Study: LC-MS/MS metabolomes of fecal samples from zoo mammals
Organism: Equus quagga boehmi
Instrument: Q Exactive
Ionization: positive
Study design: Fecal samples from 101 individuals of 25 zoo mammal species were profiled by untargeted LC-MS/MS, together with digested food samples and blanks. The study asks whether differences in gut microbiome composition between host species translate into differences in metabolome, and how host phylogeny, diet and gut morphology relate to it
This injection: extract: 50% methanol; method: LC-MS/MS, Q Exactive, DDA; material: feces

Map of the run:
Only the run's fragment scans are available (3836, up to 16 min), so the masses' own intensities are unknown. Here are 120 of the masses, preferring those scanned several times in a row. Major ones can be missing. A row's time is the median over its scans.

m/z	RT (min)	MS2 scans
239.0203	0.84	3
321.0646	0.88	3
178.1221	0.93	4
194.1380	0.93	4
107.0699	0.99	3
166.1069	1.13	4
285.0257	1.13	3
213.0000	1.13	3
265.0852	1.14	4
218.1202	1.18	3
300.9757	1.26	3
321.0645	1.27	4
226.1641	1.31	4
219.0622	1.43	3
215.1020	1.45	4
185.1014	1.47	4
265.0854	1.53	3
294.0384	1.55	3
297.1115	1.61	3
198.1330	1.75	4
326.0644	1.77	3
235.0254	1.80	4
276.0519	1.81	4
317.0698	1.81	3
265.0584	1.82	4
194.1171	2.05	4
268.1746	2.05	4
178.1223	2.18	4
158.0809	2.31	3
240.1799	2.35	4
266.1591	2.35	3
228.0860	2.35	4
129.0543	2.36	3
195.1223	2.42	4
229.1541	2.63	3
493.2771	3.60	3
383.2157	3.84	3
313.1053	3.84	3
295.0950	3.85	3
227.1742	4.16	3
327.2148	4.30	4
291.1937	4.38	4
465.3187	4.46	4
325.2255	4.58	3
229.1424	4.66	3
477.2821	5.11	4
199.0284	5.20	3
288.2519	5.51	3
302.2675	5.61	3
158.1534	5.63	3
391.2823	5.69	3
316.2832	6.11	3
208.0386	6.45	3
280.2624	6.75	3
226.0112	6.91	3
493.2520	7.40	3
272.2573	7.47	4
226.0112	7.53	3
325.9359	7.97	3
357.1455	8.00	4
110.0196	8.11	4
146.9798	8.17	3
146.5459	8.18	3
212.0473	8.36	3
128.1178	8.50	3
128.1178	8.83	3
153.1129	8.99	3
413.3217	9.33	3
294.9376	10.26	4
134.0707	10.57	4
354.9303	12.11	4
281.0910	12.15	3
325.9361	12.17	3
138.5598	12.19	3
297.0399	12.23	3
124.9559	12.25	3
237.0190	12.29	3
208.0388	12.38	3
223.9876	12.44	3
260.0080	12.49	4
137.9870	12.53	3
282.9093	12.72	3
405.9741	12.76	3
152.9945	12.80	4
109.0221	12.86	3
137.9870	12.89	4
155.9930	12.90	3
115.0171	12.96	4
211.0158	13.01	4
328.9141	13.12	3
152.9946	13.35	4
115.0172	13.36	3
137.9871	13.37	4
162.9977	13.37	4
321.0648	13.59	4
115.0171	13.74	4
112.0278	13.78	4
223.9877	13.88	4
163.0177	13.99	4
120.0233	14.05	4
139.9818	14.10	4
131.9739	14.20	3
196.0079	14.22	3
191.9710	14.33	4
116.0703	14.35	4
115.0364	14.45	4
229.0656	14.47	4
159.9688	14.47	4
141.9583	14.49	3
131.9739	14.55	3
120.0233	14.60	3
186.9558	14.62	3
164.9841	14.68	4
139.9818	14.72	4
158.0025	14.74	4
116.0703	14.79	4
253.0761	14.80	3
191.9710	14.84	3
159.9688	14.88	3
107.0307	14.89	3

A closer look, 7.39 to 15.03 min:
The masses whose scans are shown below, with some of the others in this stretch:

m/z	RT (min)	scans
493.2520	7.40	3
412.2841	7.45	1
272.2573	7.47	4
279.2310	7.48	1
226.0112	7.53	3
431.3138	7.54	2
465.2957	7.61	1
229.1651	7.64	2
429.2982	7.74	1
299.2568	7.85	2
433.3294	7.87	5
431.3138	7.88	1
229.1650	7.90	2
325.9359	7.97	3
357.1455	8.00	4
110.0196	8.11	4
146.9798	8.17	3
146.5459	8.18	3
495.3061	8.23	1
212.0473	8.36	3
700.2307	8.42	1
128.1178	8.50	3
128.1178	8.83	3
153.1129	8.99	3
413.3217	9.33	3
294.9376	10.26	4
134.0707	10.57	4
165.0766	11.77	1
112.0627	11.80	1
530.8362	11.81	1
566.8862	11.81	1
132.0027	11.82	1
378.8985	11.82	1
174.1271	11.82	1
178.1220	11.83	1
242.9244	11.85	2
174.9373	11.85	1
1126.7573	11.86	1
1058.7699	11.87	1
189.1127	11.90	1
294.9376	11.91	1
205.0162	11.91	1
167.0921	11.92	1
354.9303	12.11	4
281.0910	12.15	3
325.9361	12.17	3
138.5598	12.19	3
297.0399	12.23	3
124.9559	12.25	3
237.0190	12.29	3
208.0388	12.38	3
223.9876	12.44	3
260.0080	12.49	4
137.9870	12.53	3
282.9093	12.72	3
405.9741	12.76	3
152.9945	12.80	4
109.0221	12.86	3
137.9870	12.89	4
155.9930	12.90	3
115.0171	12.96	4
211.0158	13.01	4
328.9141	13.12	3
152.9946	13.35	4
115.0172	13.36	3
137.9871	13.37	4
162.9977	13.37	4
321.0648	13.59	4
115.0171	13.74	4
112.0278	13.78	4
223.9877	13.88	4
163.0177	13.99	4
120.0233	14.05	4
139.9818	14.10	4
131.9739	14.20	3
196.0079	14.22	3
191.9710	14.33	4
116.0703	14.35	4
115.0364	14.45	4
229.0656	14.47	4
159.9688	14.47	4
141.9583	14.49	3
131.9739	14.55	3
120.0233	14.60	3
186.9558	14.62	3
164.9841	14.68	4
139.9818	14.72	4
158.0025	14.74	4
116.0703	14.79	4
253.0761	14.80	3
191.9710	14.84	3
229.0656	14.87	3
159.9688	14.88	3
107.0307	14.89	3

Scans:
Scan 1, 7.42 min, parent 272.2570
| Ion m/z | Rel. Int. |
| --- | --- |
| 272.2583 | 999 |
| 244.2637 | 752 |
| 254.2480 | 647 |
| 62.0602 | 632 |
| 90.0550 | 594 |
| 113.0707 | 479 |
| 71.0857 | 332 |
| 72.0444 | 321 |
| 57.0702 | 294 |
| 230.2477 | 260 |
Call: [M+H]+ of NAE 14:0, C16H33NO2 (rule-based lipid annotation).
Assigned peaks: 272.2583: C16H34NO2+ (precursor); 254.2480: C16H32NO+ (H2O lost); 244.2637: C15H34NO+ (CO lost); 230.2477: C14H32NO+ (C2H2O lost); 90.0550: C3H8NO2+; 72.0444: C3H6NO+; 71.0857: C5H11+; 62.0602: C2H8NO+; 57.0702: C4H9+

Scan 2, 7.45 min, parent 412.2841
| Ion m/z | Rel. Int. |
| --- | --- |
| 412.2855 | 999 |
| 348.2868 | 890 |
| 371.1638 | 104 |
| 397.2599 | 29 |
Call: Likely formula C21H43NO3S ([M+Na]+, ion C21H43NNaO3S+). This ion alone may not settle the call.
Assigned peaks: 412.2855: C21H43NNaO3S+ (precursor); 348.2868: C20H39NNaO2+ (CH4OS lost)

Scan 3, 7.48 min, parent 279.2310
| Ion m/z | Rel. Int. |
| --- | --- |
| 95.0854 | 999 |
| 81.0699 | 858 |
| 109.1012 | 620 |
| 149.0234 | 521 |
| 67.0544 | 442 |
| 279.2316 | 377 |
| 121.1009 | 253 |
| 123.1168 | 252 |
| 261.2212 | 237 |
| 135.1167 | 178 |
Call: The ion is C18H31O2+.
Assigned peaks: 279.2316: C18H31O2+ (precursor); 261.2212: C18H29O+ (H2O lost); 135.1167: C10H15+; 123.1168: C9H15+; 121.1009: C9H13+; 109.1012: C8H13+; 95.0854: C7H11+; 81.0699: C6H9+; 67.0544: C5H7+

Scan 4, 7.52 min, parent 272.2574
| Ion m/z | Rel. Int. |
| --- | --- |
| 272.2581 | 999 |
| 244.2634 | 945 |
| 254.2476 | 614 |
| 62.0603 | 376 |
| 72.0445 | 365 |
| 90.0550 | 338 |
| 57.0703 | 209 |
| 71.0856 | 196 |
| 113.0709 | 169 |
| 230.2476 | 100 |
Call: Likely formula C16H33NO2 ([M+H]+, ion C16H34NO2+).
Assigned peaks: 272.2581: C16H34NO2+ (precursor); 254.2476: C16H32NO+ (H2O lost); 244.2634: C15H34NO+ (CO lost); 230.2476: C14H32NO+ (C2H2O lost); 90.0550: C3H8NO2+; 72.0445: C3H6NO+; 71.0856: C5H11+; 62.0603: C2H8NO+; 57.0703: C4H9+

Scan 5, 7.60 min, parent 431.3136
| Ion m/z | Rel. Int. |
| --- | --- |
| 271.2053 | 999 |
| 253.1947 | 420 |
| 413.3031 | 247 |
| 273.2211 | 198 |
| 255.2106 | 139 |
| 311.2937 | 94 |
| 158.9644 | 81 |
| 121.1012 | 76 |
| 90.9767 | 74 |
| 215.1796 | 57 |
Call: The ion is C27H43O4+.
Assigned peaks: 311.2937: C20H39O2+; 273.2211: C19H29O+; 271.2053: C19H27O+; 255.2106: C19H27+; 253.1947: C19H25+; 215.1796: C16H23+; 121.1012: C9H13+

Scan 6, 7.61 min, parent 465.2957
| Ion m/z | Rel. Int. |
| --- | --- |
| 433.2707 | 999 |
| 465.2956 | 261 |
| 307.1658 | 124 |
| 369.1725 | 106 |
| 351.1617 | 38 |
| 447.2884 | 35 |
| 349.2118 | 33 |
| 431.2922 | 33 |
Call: Ranked ion formulas (unconfirmed): C23H46O7P+, score 0.85; C25H41N2O6+, score 0.08. If right, neutral C23H45O7P, [M+H]+. Assuming C23H46O7P+: fragments: 433.2707 C22H42O6P+, 307.1658 C14H28O5P+. Precursor loses CH4O to 433.2707.

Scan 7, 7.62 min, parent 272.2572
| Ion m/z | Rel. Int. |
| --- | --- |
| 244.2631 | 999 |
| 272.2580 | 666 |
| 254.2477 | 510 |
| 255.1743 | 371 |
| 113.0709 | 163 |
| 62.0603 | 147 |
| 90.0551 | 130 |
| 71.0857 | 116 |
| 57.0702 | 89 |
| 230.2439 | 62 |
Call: The ion is C16H34NO2+.
Assigned peaks: 272.2580: C16H34NO2+ (precursor); 254.2477: C16H32NO+ (H2O lost); 244.2631: C15H34NO+ (CO lost); 90.0551: C3H8NO2+; 71.0857: C5H11+; 62.0603: C2H8NO+; 57.0702: C4H9+

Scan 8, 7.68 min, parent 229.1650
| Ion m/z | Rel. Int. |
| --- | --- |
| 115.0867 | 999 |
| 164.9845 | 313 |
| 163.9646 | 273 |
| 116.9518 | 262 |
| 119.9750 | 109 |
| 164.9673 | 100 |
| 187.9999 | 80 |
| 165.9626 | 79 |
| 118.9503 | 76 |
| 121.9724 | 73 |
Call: The ion is C10H21N4O2+.
Assigned peaks: 115.0867: C5H11N2O+

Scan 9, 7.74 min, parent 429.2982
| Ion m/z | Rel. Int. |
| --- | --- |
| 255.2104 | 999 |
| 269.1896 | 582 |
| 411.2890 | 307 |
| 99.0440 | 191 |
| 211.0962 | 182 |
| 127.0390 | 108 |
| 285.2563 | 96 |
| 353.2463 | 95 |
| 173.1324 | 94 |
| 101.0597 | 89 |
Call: The ion is C27H41O4+.
Assigned peaks: 411.2890: C27H39O3+ (H2O lost); 353.2463: C24H33O2+ (C3H8O2 lost); 269.1896: C19H25O+; 255.2104: C19H27+; 211.0962: C11H15O4+; 173.1324: C13H17+; 127.0390: C6H7O3+; 101.0597: C5H9O2+; 99.0440: C5H7O2+

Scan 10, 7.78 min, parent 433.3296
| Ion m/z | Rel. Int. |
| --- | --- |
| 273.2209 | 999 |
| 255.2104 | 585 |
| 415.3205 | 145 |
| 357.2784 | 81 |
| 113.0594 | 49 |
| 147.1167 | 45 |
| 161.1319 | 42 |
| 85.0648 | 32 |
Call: The ion is C27H45O4+.
Assigned peaks: 415.3205: C27H43O3+ (H2O lost); 357.2784: C24H37O2+ (C3H8O2 lost); 273.2209: C19H29O+; 255.2104: C19H27+; 161.1319: C12H17+; 147.1167: C11H15+; 113.0594: C6H9O2+

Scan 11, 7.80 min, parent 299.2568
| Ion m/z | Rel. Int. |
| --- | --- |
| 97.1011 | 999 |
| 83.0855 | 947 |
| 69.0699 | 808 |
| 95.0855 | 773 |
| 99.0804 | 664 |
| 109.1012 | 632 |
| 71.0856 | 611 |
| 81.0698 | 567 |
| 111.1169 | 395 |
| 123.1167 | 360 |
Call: The ion is C18H35O3+.
Assigned peaks: 123.1167: C9H15+; 111.1169: C8H15+; 109.1012: C8H13+; 99.0804: C6H11O+; 97.1011: C7H13+; 95.0855: C7H11+; 83.0855: C6H11+; 81.0698: C6H9+; 71.0856: C5H11+; 69.0699: C5H9+

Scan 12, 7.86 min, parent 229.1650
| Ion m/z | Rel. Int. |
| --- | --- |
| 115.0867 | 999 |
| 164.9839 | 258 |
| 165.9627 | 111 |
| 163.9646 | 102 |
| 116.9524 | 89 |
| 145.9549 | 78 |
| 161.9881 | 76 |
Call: The ion is C10H21N4O2+.
Assigned peaks: 115.0867: C5H11N2O+

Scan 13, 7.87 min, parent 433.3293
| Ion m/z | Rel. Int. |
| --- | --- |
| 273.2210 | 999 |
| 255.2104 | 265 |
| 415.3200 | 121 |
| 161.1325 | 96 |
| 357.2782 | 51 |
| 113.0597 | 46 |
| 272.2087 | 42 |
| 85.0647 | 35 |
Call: The ion is C27H45O4+.
Assigned peaks: 415.3200: C27H43O3+ (H2O lost); 357.2782: C24H37O2+ (C3H8O2 lost); 273.2210: C19H29O+; 255.2104: C19H27+; 161.1325: C12H17+; 113.0597: C6H9O2+

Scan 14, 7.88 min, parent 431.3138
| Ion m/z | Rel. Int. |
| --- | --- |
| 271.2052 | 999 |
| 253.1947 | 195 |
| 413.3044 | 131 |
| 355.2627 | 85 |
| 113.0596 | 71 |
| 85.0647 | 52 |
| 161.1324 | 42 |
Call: The ion is C27H43O4+.
Assigned peaks: 413.3044: C27H41O3+ (H2O lost); 355.2627: C24H35O2+ (C3H8O2 lost); 271.2052: C19H27O+; 253.1947: C19H25+; 161.1324: C12H17+; 113.0596: C6H9O2+; 85.0647: C5H9O+

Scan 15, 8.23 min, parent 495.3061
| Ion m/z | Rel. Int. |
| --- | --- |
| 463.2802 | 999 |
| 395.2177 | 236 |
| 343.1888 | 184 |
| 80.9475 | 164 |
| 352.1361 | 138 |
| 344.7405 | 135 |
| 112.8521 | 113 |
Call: Ranked ion formulas (unconfirmed): C24H48O8P+, score 0.27.

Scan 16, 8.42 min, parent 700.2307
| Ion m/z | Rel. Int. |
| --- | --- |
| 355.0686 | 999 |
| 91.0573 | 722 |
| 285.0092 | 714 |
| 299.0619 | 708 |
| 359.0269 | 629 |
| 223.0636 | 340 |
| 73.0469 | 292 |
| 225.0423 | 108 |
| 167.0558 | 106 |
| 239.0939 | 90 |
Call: Reads as siloxane background ion.

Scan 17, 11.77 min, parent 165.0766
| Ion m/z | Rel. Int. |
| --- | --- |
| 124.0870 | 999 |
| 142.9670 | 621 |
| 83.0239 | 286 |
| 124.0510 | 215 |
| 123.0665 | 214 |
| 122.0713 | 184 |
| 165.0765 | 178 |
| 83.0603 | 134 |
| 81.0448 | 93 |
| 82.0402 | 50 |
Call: Best ion formula, uncertain: C7H9N4O+.

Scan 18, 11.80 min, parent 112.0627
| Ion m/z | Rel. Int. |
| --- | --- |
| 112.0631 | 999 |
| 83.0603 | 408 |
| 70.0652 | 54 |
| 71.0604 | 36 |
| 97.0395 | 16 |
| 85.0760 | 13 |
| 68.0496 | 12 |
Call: Small ions: 83.0603 C4H7N2+, 71.0604 C3H7N2+, 70.0652 C4H8N+.

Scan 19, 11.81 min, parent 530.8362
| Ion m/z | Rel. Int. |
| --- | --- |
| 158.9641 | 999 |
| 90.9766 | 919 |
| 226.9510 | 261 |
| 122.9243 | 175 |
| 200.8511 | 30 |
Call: Probably not a sample metabolite as such: salt cluster ion, C5H9O12Cl2Na7K+.

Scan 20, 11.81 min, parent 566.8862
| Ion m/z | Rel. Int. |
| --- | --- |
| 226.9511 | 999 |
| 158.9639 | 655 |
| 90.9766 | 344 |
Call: Reads as salt cluster ion.

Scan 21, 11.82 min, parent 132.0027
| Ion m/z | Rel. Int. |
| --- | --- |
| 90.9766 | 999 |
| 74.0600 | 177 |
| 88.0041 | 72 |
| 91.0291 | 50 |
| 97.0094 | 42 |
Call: Unassigned.

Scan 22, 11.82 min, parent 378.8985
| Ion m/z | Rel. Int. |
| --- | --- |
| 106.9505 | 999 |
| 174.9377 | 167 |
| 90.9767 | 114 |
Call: Reads as inorganic or metal-containing ion.

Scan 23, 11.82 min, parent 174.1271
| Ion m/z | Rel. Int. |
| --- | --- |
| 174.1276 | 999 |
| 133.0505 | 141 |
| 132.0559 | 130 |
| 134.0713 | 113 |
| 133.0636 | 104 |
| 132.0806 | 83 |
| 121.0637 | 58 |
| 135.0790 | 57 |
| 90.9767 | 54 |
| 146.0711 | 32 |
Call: Best ion formula, uncertain: C12H16N+.

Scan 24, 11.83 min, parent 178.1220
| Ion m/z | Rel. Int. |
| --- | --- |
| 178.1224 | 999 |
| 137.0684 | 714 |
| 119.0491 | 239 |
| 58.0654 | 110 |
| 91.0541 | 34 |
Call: Likely formula C11H16NO ([M]+, ion C11H16NO+).

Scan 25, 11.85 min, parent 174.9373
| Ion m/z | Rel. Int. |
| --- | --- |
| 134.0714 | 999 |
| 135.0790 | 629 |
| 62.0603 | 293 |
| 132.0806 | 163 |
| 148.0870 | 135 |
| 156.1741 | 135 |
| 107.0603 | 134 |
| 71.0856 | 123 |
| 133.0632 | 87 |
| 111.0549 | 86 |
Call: Not annotated.

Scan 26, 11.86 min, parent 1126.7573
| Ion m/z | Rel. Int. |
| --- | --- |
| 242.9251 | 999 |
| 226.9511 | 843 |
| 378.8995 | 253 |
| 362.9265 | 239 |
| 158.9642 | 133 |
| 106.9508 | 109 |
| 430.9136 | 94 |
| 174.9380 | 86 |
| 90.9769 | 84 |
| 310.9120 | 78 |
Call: Probably not a sample metabolite as such: salt cluster ion, C16O16F24Na8K+.

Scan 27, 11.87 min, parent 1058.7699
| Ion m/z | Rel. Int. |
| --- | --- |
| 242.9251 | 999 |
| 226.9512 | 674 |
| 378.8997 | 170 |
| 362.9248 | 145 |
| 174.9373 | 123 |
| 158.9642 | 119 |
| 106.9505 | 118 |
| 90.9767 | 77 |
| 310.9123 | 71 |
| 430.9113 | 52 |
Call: Probably not a sample metabolite as such: salt cluster ion, C15H11O26F6Na13K+.

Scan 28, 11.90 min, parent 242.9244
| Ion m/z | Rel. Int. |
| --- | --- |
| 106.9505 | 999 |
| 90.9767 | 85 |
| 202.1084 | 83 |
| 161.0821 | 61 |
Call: Probably not a sample metabolite as such: salt cluster ion, C3HO4F3Na2K+.

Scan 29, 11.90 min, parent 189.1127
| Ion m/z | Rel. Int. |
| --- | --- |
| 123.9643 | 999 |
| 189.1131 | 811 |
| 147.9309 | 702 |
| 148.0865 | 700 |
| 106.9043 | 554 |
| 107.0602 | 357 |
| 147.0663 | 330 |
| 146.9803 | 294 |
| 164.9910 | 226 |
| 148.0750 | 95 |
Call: Best ion formula, uncertain: C10H13N4+. A better scan would help confirm this. Some main peaks are unassigned, so the spectrum may be mixed.

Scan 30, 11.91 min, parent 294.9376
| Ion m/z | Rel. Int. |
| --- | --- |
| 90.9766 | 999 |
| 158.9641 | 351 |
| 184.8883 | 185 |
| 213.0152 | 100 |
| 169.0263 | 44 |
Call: Reads as salt cluster ion.

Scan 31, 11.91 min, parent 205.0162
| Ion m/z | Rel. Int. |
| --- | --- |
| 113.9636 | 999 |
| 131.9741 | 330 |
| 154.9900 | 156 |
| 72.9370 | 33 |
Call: Reads as inorganic or metal-containing ion.

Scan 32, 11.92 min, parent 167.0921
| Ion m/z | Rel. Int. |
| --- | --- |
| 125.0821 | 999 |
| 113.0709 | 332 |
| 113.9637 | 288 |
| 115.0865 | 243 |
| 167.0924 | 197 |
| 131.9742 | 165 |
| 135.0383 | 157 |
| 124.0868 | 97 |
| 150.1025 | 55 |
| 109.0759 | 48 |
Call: Likely formula C7H10N4O ([M+H]+, ion C7H11N4O+).
Assigned peaks: 167.0924: C7H11N4O+ (precursor); 125.0821: C5H9N4+ (C2H2O lost); 124.0868: C6H10N3+ (HNCO lost); 113.0709: C5H9N2O+ (C2H2N2 lost); 109.0759: C6H9N2+ (CH2N2O lost)
Chance of each structure for C7H10N4O [M+H]+: 7% CC(=O)Nc1nnc(C)c(C)n1 (in silico); 6% CC(=O)Nc1nc(C)nc(C)n1 (in silico); 87% none of these

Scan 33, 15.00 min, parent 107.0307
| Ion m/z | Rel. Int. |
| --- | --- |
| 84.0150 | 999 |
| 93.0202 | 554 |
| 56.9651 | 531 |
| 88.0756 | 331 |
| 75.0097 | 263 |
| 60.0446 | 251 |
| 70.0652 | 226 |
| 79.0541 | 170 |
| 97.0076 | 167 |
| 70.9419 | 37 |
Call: Unassigned.

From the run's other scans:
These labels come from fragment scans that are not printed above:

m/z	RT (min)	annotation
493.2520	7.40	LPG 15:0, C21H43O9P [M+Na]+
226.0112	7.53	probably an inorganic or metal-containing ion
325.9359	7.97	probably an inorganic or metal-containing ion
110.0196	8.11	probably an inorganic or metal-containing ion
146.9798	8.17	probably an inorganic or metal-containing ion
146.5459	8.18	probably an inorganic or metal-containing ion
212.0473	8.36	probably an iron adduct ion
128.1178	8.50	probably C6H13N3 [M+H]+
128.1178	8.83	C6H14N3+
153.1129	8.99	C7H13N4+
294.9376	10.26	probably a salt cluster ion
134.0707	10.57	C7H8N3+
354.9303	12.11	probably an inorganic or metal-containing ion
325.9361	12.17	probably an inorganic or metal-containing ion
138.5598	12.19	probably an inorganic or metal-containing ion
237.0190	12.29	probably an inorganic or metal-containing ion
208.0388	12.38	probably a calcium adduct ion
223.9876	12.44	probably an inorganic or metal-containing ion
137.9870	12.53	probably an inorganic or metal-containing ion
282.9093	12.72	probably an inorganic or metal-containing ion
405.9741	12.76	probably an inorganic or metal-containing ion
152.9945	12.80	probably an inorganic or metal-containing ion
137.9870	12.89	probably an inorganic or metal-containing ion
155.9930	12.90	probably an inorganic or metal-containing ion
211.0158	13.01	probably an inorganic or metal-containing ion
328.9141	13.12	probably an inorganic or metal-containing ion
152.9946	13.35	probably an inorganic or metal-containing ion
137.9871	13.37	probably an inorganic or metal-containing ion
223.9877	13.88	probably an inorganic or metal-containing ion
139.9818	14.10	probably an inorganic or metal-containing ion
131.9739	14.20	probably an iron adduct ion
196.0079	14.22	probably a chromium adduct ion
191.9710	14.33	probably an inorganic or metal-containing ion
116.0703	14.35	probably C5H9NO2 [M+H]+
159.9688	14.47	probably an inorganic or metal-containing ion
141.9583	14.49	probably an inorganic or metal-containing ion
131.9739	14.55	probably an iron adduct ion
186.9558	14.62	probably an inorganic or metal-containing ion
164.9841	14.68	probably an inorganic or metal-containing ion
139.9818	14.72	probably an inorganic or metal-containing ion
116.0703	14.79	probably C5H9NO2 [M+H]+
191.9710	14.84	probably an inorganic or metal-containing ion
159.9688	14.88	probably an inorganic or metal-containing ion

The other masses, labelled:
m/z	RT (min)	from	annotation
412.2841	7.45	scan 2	probably C21H43NO3S [M+Na]+
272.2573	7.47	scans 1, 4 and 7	NAE 14:0, C16H33NO2 [M+H]+
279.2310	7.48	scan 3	C18H31O2+
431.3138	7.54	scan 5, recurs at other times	C27H43O4+ (perhaps background, or a peak's tail)
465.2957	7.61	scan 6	unknown
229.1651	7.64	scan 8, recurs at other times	C10H21N4O2+ (perhaps background, or a peak's tail)
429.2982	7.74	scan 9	C27H41O4+
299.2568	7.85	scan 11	C18H35O3+
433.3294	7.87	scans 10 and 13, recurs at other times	C27H45O4+ (perhaps background, or a peak's tail)
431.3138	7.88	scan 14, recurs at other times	C27H43O4+ (perhaps background, or a peak's tail)
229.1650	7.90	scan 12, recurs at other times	C10H21N4O2+ (perhaps background, or a peak's tail)
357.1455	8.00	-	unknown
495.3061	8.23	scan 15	unknown
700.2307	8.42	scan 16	probably a siloxane background ion
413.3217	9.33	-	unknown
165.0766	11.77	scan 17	tentatively C7H9N4O+
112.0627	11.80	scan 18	unknown
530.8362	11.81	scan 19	probably a salt cluster ion
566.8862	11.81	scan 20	probably a salt cluster ion
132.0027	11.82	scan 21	unknown
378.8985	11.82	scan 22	probably an inorganic or metal-containing ion
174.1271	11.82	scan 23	tentatively C12H16N+
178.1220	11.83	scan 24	probably C11H16NO [M]+
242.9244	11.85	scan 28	probably a salt cluster ion
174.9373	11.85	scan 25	unknown
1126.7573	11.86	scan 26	probably a salt cluster ion
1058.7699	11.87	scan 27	probably a salt cluster ion
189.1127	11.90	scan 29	tentatively C10H13N4+ (the spectrum may be mixed)
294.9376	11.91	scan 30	probably a salt cluster ion
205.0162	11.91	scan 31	probably an inorganic or metal-containing ion
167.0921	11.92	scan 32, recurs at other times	probably C7H10N4O [M+H]+ (perhaps background, or a peak's tail)
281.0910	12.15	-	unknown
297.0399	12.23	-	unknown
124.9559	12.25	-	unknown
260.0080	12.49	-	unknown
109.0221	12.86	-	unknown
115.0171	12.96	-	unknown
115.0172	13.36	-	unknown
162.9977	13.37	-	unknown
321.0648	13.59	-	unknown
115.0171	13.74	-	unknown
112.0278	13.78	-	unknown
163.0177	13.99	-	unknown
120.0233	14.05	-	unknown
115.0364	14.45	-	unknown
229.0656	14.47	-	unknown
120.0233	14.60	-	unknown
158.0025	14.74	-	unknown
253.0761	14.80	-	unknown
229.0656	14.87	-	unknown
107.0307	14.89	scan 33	unknown